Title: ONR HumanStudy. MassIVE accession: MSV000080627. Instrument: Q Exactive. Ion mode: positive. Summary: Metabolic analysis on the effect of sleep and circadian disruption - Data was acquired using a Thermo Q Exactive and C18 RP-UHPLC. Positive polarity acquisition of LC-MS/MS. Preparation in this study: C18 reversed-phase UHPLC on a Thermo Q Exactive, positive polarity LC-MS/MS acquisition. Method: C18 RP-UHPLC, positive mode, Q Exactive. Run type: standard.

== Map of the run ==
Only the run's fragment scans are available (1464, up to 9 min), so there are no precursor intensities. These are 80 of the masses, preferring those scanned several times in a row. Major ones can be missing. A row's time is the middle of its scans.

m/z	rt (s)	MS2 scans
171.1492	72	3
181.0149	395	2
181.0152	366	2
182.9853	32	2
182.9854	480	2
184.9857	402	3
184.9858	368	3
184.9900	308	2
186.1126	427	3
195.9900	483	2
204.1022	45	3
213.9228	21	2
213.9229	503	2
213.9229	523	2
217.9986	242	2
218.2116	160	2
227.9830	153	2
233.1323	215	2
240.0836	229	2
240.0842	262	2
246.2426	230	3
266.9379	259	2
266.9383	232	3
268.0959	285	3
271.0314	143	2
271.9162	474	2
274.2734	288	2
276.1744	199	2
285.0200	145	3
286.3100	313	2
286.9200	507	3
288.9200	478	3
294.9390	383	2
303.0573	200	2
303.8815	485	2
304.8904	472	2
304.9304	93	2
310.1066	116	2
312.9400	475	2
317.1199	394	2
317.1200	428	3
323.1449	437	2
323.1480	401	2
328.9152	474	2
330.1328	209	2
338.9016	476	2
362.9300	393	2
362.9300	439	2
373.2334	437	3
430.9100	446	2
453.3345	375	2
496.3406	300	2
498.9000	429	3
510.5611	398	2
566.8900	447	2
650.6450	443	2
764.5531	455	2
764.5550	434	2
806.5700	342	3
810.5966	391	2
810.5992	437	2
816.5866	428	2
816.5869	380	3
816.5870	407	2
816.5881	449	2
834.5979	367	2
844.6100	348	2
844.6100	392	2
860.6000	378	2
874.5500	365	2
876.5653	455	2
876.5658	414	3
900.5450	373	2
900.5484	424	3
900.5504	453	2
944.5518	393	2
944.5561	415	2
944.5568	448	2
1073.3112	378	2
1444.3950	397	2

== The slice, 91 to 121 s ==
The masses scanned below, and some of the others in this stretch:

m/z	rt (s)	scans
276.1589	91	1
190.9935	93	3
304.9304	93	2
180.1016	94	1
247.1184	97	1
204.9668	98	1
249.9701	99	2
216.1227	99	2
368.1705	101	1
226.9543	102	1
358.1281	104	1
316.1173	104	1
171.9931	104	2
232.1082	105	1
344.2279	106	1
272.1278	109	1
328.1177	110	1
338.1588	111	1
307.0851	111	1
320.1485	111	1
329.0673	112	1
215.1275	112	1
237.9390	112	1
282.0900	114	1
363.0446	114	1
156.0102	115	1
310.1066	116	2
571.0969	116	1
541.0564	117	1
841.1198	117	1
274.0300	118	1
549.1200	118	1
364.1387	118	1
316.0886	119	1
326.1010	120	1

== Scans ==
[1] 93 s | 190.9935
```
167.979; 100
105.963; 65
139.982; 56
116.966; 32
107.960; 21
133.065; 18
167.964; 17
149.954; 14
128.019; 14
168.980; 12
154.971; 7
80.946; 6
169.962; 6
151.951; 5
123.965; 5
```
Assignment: Reads as inorganic or metal-containing ion. Estimated probability 0.80.

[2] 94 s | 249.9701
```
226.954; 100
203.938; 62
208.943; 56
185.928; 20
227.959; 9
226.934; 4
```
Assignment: Reads as inorganic or metal-containing ion. Estimated probability 0.80.

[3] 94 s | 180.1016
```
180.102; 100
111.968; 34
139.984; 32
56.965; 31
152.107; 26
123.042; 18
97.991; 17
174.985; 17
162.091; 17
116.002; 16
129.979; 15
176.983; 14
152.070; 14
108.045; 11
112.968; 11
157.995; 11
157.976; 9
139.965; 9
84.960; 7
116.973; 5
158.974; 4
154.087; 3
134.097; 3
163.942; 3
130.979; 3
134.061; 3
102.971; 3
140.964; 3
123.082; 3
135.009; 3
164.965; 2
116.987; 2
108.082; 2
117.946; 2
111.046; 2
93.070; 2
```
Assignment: Likely formula C10H13NO2 ([M+H]+, ion C10H14NO2+). Some main peaks are unassigned, so the spectrum may be mixed.

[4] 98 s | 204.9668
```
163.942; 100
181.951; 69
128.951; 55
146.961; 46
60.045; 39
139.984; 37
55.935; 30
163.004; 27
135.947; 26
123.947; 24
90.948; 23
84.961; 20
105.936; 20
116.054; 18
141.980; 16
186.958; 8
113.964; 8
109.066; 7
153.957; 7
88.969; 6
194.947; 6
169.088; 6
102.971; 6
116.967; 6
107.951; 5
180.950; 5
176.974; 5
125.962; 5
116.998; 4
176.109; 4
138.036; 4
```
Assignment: Reads as inorganic or metal-containing ion. Estimated probability 0.80.

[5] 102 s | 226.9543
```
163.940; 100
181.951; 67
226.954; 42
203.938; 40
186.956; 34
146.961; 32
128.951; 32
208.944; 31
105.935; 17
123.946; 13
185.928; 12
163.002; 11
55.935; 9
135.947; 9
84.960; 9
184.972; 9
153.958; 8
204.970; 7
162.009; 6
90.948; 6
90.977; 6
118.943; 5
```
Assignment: Reads as salt cluster ion. Estimated probability 0.80.

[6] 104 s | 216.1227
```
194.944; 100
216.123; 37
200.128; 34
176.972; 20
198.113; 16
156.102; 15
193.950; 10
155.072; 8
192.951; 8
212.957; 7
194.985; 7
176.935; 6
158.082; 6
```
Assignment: Composition C10H18NO4+; not identified further. A better scan would help confirm this. Some main peaks are unassigned, so the spectrum may be mixed.

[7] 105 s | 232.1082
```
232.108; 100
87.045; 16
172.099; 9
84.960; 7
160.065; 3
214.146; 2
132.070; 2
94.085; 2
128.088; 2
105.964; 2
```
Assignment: Likely formula C12H13N3O2 ([M+H]+, ion C12H14N3O2+). Estimated probability 0.77.
Peak formulas, by exact mass:
  87.045 = C4H7O2+
  172.099 = C11H12N2+•
  232.108 = C12H14N3O2+ precursor

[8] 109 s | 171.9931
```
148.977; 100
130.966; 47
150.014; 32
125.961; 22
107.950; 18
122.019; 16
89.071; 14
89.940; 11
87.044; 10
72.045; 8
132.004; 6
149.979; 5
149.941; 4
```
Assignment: Reads as inorganic or metal-containing ion. Estimated probability 0.80.

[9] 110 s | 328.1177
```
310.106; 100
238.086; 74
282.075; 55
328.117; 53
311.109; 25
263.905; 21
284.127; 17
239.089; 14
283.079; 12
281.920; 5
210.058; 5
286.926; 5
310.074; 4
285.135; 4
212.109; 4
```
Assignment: Likely formula C18H17NO5 ([M+H]+, ion C18H18NO5+). A better scan would help confirm this. Estimated probability 0.78.
Peak formulas, by exact mass:
  238.086 = C15H12NO2+ (loss of C3H6O3)
  282.075 = C16H12NO4+ (loss of C2H6O)
  284.127 = C17H18NO3+ (loss of CO2)
  310.106 = C18H16NO4+ (loss of H2O)
  328.117 = C18H18NO5+ precursor

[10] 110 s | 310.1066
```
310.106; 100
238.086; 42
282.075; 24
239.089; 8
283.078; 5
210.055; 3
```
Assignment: Best ion formula, uncertain: C18H16NO4+. Estimated probability 0.58.
Peak formulas, by exact mass:
  210.055 = C13H8NO2+
  238.086 = C15H12NO2+ (loss of C3H4O2)
  282.075 = C16H12NO4+ (loss of C2H4)
  310.106 = C18H16NO4+ precursor

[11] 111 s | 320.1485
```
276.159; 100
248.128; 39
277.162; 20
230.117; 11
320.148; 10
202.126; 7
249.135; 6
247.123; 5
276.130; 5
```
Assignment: Best ion formula, uncertain: C17H22NO5+. Estimated probability 0.57.
Peak formulas, by exact mass:
  230.117 = C14H16NO2+ (loss of C3H6O3)
  248.128 = C14H18NO3+ (loss of C3H4O2)
  276.159 = C16H22NO3+ (loss of CO2)
  320.148 = C17H22NO5+ precursor

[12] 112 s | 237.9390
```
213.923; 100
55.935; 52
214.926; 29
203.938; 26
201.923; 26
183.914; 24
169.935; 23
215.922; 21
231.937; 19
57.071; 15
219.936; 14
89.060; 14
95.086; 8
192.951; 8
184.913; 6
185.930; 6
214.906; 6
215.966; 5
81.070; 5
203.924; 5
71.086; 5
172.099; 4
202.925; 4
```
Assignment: Reads as inorganic or metal-containing ion. Estimated probability 0.80.

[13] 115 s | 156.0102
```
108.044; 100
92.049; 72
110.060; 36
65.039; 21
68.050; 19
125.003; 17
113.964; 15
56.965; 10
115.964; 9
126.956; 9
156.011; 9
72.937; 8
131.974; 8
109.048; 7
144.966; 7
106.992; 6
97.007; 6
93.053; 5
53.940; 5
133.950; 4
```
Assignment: Likely formula C6H5NO2S ([M+H]+, ion C6H6NO2S+). A better scan would help confirm this. Estimated probability 0.75.
Peak formulas, by exact mass:
  65.039 = C5H5+ (loss of CHNO2S)
  68.050 = C4H6N+ (loss of C2O2S)
  92.049 = C6H6N+ (loss of O2S)
  108.044 = C6H6NO+ (loss of OS)
  113.964 = C3NO2S+ (loss of C3H6)
  156.011 = C6H6NO2S+ precursor

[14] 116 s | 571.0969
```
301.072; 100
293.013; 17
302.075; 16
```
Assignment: Candidate ion formulas, none certain: C29H19N2O11+ 0.09. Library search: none.

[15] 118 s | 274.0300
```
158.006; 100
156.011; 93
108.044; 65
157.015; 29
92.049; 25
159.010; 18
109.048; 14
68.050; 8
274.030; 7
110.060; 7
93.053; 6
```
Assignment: No formula scored well. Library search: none.

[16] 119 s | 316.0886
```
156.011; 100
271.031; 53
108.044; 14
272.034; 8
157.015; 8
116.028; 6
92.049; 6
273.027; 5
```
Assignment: Losses from the precursor: C2H7N to 271.031. No formula scored well. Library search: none.

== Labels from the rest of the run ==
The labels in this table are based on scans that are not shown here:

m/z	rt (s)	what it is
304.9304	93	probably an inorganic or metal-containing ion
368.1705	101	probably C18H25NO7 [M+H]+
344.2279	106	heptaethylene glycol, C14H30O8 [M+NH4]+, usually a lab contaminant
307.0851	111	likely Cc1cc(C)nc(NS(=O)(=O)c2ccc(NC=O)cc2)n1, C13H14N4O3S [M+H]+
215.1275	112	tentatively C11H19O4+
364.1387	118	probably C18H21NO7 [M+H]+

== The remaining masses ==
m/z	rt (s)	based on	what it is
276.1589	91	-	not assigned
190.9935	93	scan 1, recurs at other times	probably an inorganic or metal-containing ion (perhaps background, or a peak's tail)
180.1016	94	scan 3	probably C10H13NO2 [M+H]+ (the spectrum may be mixed)
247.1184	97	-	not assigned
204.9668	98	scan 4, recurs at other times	probably an inorganic or metal-containing ion (perhaps background, or a peak's tail)
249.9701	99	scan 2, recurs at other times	probably an inorganic or metal-containing ion (perhaps background, or a peak's tail)
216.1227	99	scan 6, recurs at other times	probably C10H18NO4+ (the spectrum may be mixed) (perhaps background, or a peak's tail)
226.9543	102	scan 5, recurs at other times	probably a salt cluster ion (perhaps background, or a peak's tail)
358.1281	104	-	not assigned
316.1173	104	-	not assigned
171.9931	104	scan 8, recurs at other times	probably an inorganic or metal-containing ion (perhaps background, or a peak's tail)
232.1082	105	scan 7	probably C12H13N3O2 [M+H]+
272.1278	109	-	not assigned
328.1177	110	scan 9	probably C18H17NO5 [M+H]+
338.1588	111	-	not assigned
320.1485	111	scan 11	tentatively C17H22NO5+
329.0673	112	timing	probably [M+Na]+ of the molecule that gives 307.0851 (likely Cc1cc(C)nc(NS(=O)(=O)c2ccc(NC=O)cc2)n1)
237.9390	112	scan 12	probably an inorganic or metal-containing ion
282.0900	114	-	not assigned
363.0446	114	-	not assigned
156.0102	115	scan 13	probably C6H5NO2S [M+H]+
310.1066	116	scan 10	tentatively C18H16NO4+
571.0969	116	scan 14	not assigned
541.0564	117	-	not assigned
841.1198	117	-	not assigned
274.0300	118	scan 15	not assigned
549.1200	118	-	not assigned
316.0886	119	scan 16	not assigned
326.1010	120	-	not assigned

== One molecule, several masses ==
- At 111 s, 2 masses probably come from one molecule, likely Cc1cc(C)nc(NS(=O)(=O)c2ccc(NC=O)cc2)n1 (C13H14N4O3S): 307.0851 [M+H]+ and 329.0673 [M+Na]+.